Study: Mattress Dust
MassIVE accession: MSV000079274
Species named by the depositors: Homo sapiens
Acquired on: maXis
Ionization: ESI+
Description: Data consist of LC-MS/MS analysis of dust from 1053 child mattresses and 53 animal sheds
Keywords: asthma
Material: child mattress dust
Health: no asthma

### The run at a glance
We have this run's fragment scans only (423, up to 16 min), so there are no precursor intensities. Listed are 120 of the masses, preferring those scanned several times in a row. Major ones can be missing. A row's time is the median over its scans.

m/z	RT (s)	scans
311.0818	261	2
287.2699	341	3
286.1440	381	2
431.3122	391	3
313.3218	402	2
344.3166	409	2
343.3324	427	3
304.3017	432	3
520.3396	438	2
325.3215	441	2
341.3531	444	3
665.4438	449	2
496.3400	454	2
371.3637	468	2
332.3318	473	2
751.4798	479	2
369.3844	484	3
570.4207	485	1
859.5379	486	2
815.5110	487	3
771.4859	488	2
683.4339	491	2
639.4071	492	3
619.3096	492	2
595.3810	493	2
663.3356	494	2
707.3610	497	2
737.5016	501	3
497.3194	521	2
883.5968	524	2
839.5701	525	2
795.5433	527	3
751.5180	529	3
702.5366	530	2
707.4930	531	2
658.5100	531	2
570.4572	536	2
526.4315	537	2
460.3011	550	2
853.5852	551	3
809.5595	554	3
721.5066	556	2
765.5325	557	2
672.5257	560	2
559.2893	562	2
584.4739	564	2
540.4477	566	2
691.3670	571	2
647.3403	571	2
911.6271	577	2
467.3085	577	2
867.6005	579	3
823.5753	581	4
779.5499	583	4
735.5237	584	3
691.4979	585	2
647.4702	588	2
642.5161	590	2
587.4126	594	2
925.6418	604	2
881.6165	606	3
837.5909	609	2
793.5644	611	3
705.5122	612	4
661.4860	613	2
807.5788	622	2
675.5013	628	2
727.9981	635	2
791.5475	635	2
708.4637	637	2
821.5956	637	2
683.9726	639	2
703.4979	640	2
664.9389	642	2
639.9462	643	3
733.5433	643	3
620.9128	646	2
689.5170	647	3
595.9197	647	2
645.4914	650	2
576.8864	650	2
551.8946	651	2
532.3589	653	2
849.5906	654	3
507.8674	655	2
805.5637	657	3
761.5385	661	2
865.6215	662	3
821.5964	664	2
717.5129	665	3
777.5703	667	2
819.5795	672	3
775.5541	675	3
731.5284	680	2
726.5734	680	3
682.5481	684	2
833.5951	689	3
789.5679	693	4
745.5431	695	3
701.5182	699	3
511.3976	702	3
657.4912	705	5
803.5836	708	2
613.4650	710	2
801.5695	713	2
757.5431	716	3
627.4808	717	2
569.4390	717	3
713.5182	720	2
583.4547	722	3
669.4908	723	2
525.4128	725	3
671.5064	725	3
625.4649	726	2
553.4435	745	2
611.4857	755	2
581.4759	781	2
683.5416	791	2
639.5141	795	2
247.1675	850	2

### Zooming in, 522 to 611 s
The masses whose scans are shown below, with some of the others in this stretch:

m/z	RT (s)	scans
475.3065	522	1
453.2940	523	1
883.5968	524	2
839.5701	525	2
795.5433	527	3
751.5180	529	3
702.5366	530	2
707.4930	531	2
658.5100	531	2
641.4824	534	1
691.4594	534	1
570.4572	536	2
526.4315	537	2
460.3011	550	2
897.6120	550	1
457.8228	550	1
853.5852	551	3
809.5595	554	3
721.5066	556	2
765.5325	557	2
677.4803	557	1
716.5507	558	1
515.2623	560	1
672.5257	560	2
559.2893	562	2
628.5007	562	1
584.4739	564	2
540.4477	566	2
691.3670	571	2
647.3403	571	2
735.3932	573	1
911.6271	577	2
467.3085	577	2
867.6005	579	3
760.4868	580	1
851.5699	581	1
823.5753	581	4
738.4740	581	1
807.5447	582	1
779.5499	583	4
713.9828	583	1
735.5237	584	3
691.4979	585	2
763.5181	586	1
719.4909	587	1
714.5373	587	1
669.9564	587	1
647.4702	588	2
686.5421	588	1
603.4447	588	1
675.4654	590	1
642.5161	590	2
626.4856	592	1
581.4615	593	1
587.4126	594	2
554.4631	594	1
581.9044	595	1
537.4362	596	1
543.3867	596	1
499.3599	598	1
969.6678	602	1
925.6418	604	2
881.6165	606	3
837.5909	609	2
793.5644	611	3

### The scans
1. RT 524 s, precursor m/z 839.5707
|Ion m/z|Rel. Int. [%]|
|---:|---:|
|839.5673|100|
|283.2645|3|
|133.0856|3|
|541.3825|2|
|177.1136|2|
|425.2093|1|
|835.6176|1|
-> Tentative composition C41H84NaO15+. A better scan would help confirm this.
Chance of each structure for C41H84O15 [M+Na]+: 0.29 CCCCCCCCCCCCCOCCOCCOCCOCCOCCOCCOCCOCCOCCOCCOCCOCCOCCOCCO | 0.03 CC(C)CCCCCCCCCCOCCOCCOCCOCCOCCOCCOCCOCCOCCOCCOCCOCCOCCOCCO | 0.68 other

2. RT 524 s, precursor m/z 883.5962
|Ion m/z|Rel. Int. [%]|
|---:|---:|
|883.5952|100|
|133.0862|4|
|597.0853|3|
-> Tentative composition C43H88NaO16+. This ion alone may not settle the call.

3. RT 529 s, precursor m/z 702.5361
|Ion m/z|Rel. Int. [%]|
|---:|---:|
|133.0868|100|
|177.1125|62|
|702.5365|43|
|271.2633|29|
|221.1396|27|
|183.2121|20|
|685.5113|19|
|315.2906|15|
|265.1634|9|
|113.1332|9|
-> Neutral losses: NH3 to 685.5113. Likely formula C35H72O12 ([M+NH4]+, ion C35H76NO12+).
Chance of each structure for C35H72O12 [M+NH4]+: 0.32 CCCCCCCCCCCCCOCCOCCOCCOCCOCCOCCOCCOCCOCCOCCOCCO | 0.04 CC(C)CCCCCCCCCCOCCOCCOCCOCCOCCOCCOCCOCCOCCOCCOCCO | 0.64 other

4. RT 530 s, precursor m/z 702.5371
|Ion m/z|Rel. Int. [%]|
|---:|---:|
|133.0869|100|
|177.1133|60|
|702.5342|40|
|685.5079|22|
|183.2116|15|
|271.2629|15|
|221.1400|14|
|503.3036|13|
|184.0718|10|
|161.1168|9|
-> Neutral losses: NH3 to 685.5079. Likely formula C35H72O12 ([M+NH4]+, ion C35H76NO12+).
Chance of each structure for C35H72O12 [M+NH4]+: 0.32 CCCCCCCCCCCCCOCCOCCOCCOCCOCCOCCOCCOCCOCCOCCOCCO | 0.04 CC(C)CCCCCCCCCCOCCOCCOCCOCCOCCOCCOCCOCCOCCOCCOCCO | 0.64 other

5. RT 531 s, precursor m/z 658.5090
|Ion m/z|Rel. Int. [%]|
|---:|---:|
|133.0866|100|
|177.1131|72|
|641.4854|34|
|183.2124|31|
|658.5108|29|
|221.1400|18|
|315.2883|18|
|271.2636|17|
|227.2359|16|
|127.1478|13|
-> Neutral losses: NH3 to 641.4854. [M+NH4]+ of C33H68O11; a weak lead is C13-Alcohol-10-ethoxylate, CCCCCCCCCCCCCOCCOCCOCCOCCOCCOCCOCCOCCOCCOCCO or something close to it.
Chance of each structure for C33H68O11 [M+NH4]+: 0.41 C13-Alcohol-10-ethoxylate, CCCCCCCCCCCCCOCCOCCOCCOCCOCCOCCOCCOCCOCCOCCO | 0.04 CC(C)CCCCCCCCCCOCCOCCOCCOCCOCCOCCOCCOCCOCCOCCO | 0.55 other

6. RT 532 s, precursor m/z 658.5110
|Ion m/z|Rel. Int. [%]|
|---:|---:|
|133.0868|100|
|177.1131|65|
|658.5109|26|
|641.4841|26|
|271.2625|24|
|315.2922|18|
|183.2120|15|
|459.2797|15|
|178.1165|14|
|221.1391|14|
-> Neutral losses: NH3 to 641.4841. [M+NH4]+ of C33H68O11; a weak lead is C13-Alcohol-10-ethoxylate, CCCCCCCCCCCCCOCCOCCOCCOCCOCCOCCOCCOCCOCCOCCO or something close to it.
Chance of each structure for C33H68O11 [M+NH4]+: 0.41 C13-Alcohol-10-ethoxylate, CCCCCCCCCCCCCOCCOCCOCCOCCOCCOCCOCCOCCOCCOCCO | 0.04 CC(C)CCCCCCCCCCOCCOCCOCCOCCOCCOCCOCCOCCOCCOCCO | 0.55 other

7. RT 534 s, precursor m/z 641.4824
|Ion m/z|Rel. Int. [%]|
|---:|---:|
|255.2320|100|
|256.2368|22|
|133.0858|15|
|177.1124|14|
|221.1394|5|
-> Appears at about the same time as scan 5, and together they fit one molecule, C33H68O11, as [M+NH4]+ there and [M+H]+ here. That would make the ion C33H69O11+.

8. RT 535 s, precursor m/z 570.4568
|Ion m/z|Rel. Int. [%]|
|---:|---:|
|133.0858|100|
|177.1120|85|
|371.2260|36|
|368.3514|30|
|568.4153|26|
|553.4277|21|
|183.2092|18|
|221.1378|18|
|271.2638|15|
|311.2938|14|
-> Likely formula C29H60O9 ([M+NH4]+, ion C29H64NO9+). Likely class: Organooxygen compounds.
Chance of each structure for C29H60O9 [M+NH4]+: 0.28 CCCCCCCCCCCCCOCCOCCOCCOCCOCCOCCOCCOCCO | 0.10 CC(C)CCCCCCCCCCOCCOCCOCCOCCOCCOCCOCCOCCO | 0.62 other

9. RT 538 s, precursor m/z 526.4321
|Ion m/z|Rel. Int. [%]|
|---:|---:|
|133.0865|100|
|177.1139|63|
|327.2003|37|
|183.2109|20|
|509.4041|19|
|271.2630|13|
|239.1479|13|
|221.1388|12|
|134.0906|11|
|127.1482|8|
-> The ion is C27H60NO8+.

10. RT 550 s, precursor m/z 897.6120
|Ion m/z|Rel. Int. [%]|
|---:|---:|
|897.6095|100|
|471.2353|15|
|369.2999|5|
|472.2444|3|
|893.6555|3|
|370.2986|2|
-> Likely formula C44H90O16 ([M+Na]+, ion C44H90NaO16+). This ion alone may not settle the call.

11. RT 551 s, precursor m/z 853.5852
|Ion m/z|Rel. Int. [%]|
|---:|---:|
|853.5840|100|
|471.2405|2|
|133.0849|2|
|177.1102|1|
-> Likely formula C42H86O15 ([M+Na]+, ion C42H86NaO15+). This ion alone may not settle the call.

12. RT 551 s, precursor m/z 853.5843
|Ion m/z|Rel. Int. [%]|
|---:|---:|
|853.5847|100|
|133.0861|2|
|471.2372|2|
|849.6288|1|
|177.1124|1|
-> Likely formula C42H86O15 ([M+Na]+, ion C42H86NaO15+). This ion alone may not settle the call.

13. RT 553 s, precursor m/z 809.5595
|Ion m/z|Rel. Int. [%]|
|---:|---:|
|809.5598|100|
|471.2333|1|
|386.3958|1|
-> The ion is C40H82NaO14+. This ion alone may not settle the call.

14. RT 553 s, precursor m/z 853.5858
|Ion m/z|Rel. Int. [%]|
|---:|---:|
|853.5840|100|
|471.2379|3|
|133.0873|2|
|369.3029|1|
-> Likely formula C42H86O15 ([M+Na]+, ion C42H86NaO15+). This ion alone may not settle the call.

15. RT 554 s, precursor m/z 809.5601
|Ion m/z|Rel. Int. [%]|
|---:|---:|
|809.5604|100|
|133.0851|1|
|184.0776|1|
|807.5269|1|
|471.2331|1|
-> The ion is C40H82NaO14+. This ion alone may not settle the call.

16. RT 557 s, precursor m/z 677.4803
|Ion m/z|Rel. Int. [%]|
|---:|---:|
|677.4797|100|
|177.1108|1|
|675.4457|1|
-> Likely formula C34H70O11 ([M+Na]+, ion C34H70NaO11+). Likely class: Organooxygen compounds. This ion alone may not settle the call.

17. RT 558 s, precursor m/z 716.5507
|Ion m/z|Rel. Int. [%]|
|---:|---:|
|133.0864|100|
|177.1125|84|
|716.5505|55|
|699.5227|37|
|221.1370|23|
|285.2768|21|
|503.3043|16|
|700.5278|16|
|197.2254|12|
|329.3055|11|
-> Neutral losses: NH3 to 699.5227. Likely formula C36H74O12 ([M+NH4]+, ion C36H78NO12+).
Chance of each structure for C36H74O12 [M+NH4]+: 0.43 CCCCCCCCCCCCCCOCCOCCOCCOCCOCCOCCOCCOCCOCCOCCOCCO | 0.57 other

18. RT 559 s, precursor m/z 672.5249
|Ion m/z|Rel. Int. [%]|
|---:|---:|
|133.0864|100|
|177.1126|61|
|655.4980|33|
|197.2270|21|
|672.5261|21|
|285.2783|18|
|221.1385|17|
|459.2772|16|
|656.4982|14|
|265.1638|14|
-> Comes out with scan 16, and the two masses fit one molecule, C34H70O11, as [M+Na]+ there and [M+NH4]+ here. Neutral losses: NH3 to 655.4980. [M+NH4]+ of C34H70O11; a weak lead is CCCCCCCCCCCCCCOCCOCCOCCOCCOCCOCCOCCOCCOCCOCCO or something close to it.

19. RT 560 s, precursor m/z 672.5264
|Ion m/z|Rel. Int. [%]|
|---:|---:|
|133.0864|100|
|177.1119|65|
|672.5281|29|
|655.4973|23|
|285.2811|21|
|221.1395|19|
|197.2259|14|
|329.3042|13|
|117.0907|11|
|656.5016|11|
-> Comes out with scan 16, and together they fit one molecule, C34H70O11, as [M+Na]+ there and [M+NH4]+ here. Neutral losses: NH3 to 655.4973. [M+NH4]+ of C34H70O11; a weak lead is CCCCCCCCCCCCCCOCCOCCOCCOCCOCCOCCOCCOCCOCCOCCO or something close to it. Likely class: Organooxygen compounds.

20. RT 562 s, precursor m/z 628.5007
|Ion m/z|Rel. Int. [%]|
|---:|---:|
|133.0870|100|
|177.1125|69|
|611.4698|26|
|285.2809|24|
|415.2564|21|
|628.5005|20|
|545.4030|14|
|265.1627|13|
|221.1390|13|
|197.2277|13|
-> Likely formula C32H66O10 ([M+NH4]+, ion C32H70NO10+). Likely class: Organooxygen compounds.
Chance of each structure for C32H66O10 [M+NH4]+: 0.49 CCCCCCCCCCCCCCOCCOCCOCCOCCOCCOCCOCCOCCOCCO | 0.51 other

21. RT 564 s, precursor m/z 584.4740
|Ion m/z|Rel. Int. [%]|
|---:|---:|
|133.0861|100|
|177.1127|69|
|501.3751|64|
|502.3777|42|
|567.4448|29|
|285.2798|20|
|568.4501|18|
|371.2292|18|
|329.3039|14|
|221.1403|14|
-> Neutral losses: NH3 to 567.4448. [M+NH4]+ of C30H62O9; a weak lead is CCCCCCCCCCCCCCOCCOCCOCCOCCOCCOCCOCCOCCO or something close to it.
Chance of each structure for C30H62O9 [M+NH4]+: 0.41 CCCCCCCCCCCCCCOCCOCCOCCOCCOCCOCCOCCOCCO | 0.59 other

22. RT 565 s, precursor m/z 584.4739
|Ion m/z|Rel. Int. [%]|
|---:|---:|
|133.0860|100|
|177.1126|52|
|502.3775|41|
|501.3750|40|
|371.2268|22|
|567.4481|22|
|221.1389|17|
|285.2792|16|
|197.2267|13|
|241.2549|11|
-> Neutral losses: NH3 to 567.4481. [M+NH4]+ of C30H62O9; a weak lead is CCCCCCCCCCCCCCOCCOCCOCCOCCOCCOCCOCCOCCO or something close to it.
Chance of each structure for C30H62O9 [M+NH4]+: 0.41 CCCCCCCCCCCCCCOCCOCCOCCOCCOCCOCCOCCOCCO | 0.59 other

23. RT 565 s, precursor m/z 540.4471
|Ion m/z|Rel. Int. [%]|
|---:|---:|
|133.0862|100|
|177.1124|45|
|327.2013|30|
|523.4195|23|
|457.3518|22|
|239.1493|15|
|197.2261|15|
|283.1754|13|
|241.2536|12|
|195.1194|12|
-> Neutral losses: NH3 to 523.4195. Likely formula C28H58O8 ([M+NH4]+, ion C28H62NO8+). A better scan would help confirm this.
Chance of each structure for C28H58O8 [M+NH4]+: 0.39 CCCCCCCCCCCCCCOCCOCCOCCOCCOCCOCCOCCO | 0.61 other

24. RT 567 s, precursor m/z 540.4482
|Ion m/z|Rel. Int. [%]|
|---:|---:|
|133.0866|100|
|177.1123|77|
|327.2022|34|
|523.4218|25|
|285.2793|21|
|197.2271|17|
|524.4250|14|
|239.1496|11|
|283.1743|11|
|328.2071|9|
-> Neutral losses: NH3 to 523.4218. Likely formula C28H58O8 ([M+NH4]+, ion C28H62NO8+). A better scan would help confirm this.
Chance of each structure for C28H58O8 [M+NH4]+: 0.39 CCCCCCCCCCCCCCOCCOCCOCCOCCOCCOCCOCCO | 0.61 other

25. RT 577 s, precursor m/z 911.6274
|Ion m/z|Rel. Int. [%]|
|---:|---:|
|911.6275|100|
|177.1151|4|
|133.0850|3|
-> The ion is C45H92NaO16+. This ion alone may not settle the call.

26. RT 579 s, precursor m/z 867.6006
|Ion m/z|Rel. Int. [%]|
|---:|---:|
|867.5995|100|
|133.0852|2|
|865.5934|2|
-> [M+Na]+ of C43H88O15; a weak lead is CCCCCCCCCCCCCCCOCCOCCOCCOCCOCCOCCOCCOCCOCCOCCOCCOCCOCCOCCO or something close to it. A better scan would help confirm this.

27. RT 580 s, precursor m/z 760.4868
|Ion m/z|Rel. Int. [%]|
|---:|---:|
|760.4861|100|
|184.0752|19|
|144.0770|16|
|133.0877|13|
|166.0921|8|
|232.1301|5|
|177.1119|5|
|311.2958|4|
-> Precursor ion composition C43H71NO8P+; no structure assigned.

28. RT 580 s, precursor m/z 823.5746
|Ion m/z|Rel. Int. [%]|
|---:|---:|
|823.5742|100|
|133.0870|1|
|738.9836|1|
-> Likely formula C41H84O14 ([M+Na]+, ion C41H84NaO14+). This ion alone may not settle the call.

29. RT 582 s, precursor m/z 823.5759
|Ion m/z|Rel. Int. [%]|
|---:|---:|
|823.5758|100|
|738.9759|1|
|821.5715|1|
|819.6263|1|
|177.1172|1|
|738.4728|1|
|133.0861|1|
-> Tentative composition C41H84NaO14+. This ion alone may not settle the call.

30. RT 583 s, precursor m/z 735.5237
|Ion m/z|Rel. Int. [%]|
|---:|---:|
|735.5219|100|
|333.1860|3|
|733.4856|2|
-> The ion is C37H76NaO12+. This ion alone may not settle the call.

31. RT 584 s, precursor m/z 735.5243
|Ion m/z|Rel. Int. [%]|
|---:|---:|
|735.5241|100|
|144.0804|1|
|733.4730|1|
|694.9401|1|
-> The ion is C37H76NaO12+. This ion alone may not settle the call.

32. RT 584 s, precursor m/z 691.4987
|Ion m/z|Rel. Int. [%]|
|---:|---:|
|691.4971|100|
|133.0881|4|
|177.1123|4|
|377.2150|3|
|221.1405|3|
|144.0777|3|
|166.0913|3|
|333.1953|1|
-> Likely formula C35H72O11 ([M+Na]+, ion C35H72NaO11+). Likely class: Organooxygen compounds.
Chance of each structure for C35H72O11 [M+Na]+: 0.45 CCCCCCCCCCCCCCCOCCOCCOCCOCCOCCOCCOCCOCCOCCOCCO | 0.09 CCCCCCCCCCCCCOCCOCCOCCOCCOCCOCCOCCOCCOCCOCCOCC | 0.05 CCCCCCCCCCCCOCC(C)OCC(C)OCC(C)OCCOCCOCCOCCOCCOCCOCCO | 0.41 other

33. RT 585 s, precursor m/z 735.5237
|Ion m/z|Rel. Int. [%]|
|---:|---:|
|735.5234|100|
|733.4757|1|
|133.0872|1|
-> The ion is C37H76NaO12+. This ion alone may not settle the call.

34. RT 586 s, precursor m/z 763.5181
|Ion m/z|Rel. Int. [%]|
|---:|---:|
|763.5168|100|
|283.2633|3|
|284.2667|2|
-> Likely CCCCCCCCCCCCCCCC(=O)OCCOCCOCCOCCOCCOCCOCCOCCOCCOCCOCCO or a close isomer (C38H76O13, [M+Na]+).

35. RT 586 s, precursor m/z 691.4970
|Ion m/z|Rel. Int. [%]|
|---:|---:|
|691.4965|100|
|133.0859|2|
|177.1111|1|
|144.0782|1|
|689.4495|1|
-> Likely formula C35H72O11 ([M+Na]+, ion C35H72NaO11+). This ion alone may not settle the call.

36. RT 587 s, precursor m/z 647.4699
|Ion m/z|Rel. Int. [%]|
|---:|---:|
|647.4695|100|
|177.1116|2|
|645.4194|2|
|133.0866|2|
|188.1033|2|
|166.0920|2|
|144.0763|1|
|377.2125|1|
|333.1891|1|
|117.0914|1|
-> Likely formula C33H68O10 ([M+Na]+, ion C33H68NaO10+).
Chance of each structure for C33H68O10 [M+Na]+: 0.39 CCCCCCCCCCCCCCCOCCOCCOCCOCCOCCOCCOCCOCCOCCO | 0.12 CCCCCCCCCCCCCOCCOCCOCCOCCOCCOCCOCCOCCOCCOCC | 0.05 CCCCCCCCCCCCOCC(C)OCC(C)OCC(C)OCCOCCOCCOCCOCCOCCO | 0.44 other

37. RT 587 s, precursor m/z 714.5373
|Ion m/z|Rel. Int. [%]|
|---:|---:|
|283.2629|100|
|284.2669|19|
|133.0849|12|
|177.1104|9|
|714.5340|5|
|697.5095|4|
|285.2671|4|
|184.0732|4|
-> Likely CCCCCCCCCCCCCCCC(=O)OCCOCCOCCOCCOCCOCCOCCOCCOCCOCCO or a close isomer (C36H72O12, [M+NH4]+).

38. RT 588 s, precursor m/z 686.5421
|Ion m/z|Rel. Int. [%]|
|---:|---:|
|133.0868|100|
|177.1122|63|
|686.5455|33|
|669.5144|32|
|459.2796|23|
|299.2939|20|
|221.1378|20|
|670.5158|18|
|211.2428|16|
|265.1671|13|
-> Elutes with scan 32, and the two masses fit one molecule, C35H72O11, as [M+Na]+ there and [M+NH4]+ here. So this ion is probably C35H76NO11+.
Chance of each structure for C35H72O11 [M+NH4]+: 0.33 CCCCCCCCCCCCCCCOCCOCCOCCOCCOCCOCCOCCOCCOCCOCCO | 0.67 other

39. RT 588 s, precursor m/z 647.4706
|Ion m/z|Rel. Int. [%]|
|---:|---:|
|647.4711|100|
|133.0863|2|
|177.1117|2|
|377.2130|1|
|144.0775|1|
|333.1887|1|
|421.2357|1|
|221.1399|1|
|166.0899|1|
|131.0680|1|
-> Likely formula C33H68O10 ([M+Na]+, ion C33H68NaO10+).
Chance of each structure for C33H68O10 [M+Na]+: 0.39 CCCCCCCCCCCCCCCOCCOCCOCCOCCOCCOCCOCCOCCOCCO | 0.12 CCCCCCCCCCCCCOCCOCCOCCOCCOCCOCCOCCOCCOCCOCC | 0.05 CCCCCCCCCCCCOCC(C)OCC(C)OCC(C)OCCOCCOCCOCCOCCOCCO | 0.44 other

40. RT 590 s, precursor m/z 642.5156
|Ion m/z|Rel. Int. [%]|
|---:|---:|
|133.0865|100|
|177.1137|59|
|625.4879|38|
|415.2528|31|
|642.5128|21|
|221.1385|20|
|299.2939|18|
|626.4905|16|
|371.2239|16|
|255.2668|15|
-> Comes out with scan 36, and the two masses fit one molecule, C33H68O10, as [M+Na]+ there and [M+NH4]+ here. That would make the ion C33H72NO10+.
Chance of each structure for C33H68O10 [M+NH4]+: 0.45 CCCCCCCCCCCCCCCOCCOCCOCCOCCOCCOCCOCCOCCOCCO | 0.55 other

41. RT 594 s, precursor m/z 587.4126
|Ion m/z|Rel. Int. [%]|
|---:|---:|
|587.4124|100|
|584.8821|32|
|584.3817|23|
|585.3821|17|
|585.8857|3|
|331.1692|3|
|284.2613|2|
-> The ion is C30H60NaO9+. This ion alone may not settle the call.

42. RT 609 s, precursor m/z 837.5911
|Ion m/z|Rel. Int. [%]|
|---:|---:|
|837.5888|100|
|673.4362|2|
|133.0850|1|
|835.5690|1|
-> Likely formula C42H86O14 ([M+Na]+, ion C42H86NaO14+). This ion alone may not settle the call.

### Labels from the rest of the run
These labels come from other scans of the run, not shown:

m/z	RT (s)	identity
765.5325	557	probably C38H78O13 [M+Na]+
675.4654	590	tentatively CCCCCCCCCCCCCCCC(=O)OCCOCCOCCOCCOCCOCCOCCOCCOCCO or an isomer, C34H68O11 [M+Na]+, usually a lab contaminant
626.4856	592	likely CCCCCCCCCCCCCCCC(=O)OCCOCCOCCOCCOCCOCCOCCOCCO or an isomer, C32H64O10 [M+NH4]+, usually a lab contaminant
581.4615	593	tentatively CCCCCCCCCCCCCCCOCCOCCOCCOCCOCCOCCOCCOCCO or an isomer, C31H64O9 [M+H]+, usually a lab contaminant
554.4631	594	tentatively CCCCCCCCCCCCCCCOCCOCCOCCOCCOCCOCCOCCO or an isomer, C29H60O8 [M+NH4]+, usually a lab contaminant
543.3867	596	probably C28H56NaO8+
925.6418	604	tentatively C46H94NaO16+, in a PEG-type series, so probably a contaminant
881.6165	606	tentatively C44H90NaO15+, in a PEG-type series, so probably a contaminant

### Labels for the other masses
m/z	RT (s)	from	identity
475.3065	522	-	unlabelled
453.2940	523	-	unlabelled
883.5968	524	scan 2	tentatively C43H88NaO16+
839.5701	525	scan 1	tentatively C41H84NaO15+
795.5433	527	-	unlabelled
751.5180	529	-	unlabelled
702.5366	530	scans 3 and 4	probably C35H72O12 [M+NH4]+
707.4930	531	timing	probably [M+Na]+ of the molecule that gives 702.5366 (C35H72O12)
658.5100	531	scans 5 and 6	tentatively C13-Alcohol-10-ethoxylate or an isomer, C33H68O11 [M+NH4]+, usually a lab contaminant
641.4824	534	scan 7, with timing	probably [M+H]+ of the molecule that gives 658.5100 (tentatively C13-Alcohol-10-ethoxylate or an isomer), usually a lab contaminant
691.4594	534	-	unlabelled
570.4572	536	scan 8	probably C29H60O9 [M+NH4]+
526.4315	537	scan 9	C27H60NO8+
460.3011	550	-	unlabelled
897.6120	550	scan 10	probably C44H90O16 [M+Na]+
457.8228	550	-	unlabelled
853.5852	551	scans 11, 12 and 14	probably C42H86O15 [M+Na]+
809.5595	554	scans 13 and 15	probably C40H82NaO14+
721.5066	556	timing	probably [M+Na]+ of the molecule that gives 716.5507 (C36H74O12), in a PEG-type series, so probably a contaminant
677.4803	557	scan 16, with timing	probably [M+Na]+ of the molecule that gives 672.5257 (C34H70O11), usually a lab contaminant
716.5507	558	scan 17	probably C36H74O12 [M+NH4]+, in a PEG-type series, so probably a contaminant
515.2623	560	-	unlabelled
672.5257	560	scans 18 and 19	tentatively CCCCCCCCCCCCCCOCCOCCOCCOCCOCCOCCOCCOCCOCCOCCO or an isomer, C34H70O11 [M+NH4]+, usually a lab contaminant
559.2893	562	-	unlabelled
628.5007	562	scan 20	probably C32H66O10 [M+NH4]+, in a PEG-type series, so probably a contaminant
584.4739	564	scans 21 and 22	tentatively CCCCCCCCCCCCCCOCCOCCOCCOCCOCCOCCOCCOCCO or an isomer, C30H62O9 [M+NH4]+, usually a lab contaminant
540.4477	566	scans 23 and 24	probably C28H58O8 [M+NH4]+, in a PEG-type series, so probably a contaminant
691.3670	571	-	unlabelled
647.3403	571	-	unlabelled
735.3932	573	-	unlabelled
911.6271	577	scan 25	probably C45H92NaO16+, in a PEG-type series, so probably a contaminant
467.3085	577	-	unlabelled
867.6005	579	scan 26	tentatively CCCCCCCCCCCCCCCOCCOCCOCCOCCOCCOCCOCCOCCOCCOCCOCCOCCOCCOCCO or an isomer, C43H88O15 [M+Na]+, usually a lab contaminant
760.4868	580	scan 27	C43H71NO8P+
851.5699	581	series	likely an ethoxylated polymer, in a series 44.026 Da apart in neutral mass
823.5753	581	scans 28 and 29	probably C41H84O14 [M+Na]+, in a PEG-type series, so probably a contaminant
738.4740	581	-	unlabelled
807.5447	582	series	likely an ethoxylated polymer, in a series 44.026 Da apart in neutral mass
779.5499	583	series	likely an ethoxylated polymer, in a series 44.026 Da apart in neutral mass
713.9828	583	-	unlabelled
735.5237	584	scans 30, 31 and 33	probably C37H76NaO12+, in a PEG-type series, so probably a contaminant
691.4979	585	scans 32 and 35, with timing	probably [M+Na]+ of the molecule that gives 686.5421 (C35H72O11)
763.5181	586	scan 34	likely CCCCCCCCCCCCCCCC(=O)OCCOCCOCCOCCOCCOCCOCCOCCOCCOCCOCCO or an isomer, C38H76O13 [M+Na]+, usually a lab contaminant
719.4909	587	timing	probably [M+Na]+ of the molecule that gives 714.5373 (C36H72O12), usually a lab contaminant
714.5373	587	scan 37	likely CCCCCCCCCCCCCCCC(=O)OCCOCCOCCOCCOCCOCCOCCOCCOCCOCCO or an isomer, C36H72O12 [M+NH4]+, usually a lab contaminant
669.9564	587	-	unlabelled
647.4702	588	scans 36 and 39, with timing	probably [M+Na]+ of the molecule that gives 642.5161 (C33H68O10)
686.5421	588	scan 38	probably C35H72O11 [M+NH4]+
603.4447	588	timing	probably [M+Na]+ of the molecule that gives 581.4615 (tentatively CCCCCCCCCCCCCCCOCCOCCOCCOCCOCCOCCOCCOCCO or an isomer), usually a lab contaminant
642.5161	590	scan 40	probably C33H68O10 [M+NH4]+
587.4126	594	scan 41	probably C30H60NaO9+
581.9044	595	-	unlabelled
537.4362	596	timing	probably [M+H]+ of the molecule that gives 554.4631 (tentatively CCCCCCCCCCCCCCCOCCOCCOCCOCCOCCOCCOCCO or an isomer), usually a lab contaminant
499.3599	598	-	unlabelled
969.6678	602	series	likely an ethoxylated polymer, in a series 44.026 Da apart in neutral mass
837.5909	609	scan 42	probably C42H86O14 [M+Na]+, in a PEG-type series, so probably a contaminant
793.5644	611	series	likely an ethoxylated polymer, in a series 44.026 Da apart in neutral mass

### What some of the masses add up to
- At 530 s, 2 masses probably come from one molecule, C35H72O12: 702.5366 [M+NH4]+ and 707.4930 [M+Na]+.
- At 531 s, 2 masses probably come from one molecule, tentatively C13-Alcohol-10-ethoxylate or an isomer (C33H68O11), usually a lab contaminant: 658.5100 [M+NH4]+ and 641.4824 [M+H]+.
- At 558 s, 2 masses probably come from one molecule, C36H74O12, in a PEG-type series, so probably a contaminant: 716.5507 [M+NH4]+ and 721.5066 [M+Na]+.
- At 560 s, 2 masses probably come from one molecule, tentatively CCCCCCCCCCCCCCOCCOCCOCCOCCOCCOCCOCCOCCOCCOCCO or an isomer (C34H70O11), usually a lab contaminant: 672.5257 [M+NH4]+ and 677.4803 [M+Na]+.
- At 587 s, 2 masses probably come from one molecule, likely CCCCCCCCCCCCCCCC(=O)OCCOCCOCCOCCOCCOCCOCCOCCOCCOCCO or an isomer (C36H72O12), usually a lab contaminant: 714.5373 [M+NH4]+ and 719.4909 [M+Na]+.
- At 588 s, 2 masses probably come from one molecule, C35H72O11: 686.5421 [M+NH4]+ and 691.4979 [M+Na]+.
- At 590 s, 2 masses probably come from one molecule, C33H68O10: 642.5161 [M+NH4]+ and 647.4702 [M+Na]+.
- At 593 s, 2 masses probably come from one molecule, tentatively CCCCCCCCCCCCCCCOCCOCCOCCOCCOCCOCCOCCOCCO or an isomer (C31H64O9), usually a lab contaminant: 581.4615 [M+H]+ and 603.4447 [M+Na]+.
- At 594 s, 2 masses probably come from one molecule, tentatively CCCCCCCCCCCCCCCOCCOCCOCCOCCOCCOCCOCCO or an isomer (C29H60O8), usually a lab contaminant: 554.4631 [M+NH4]+ and 537.4362 [M+H]+.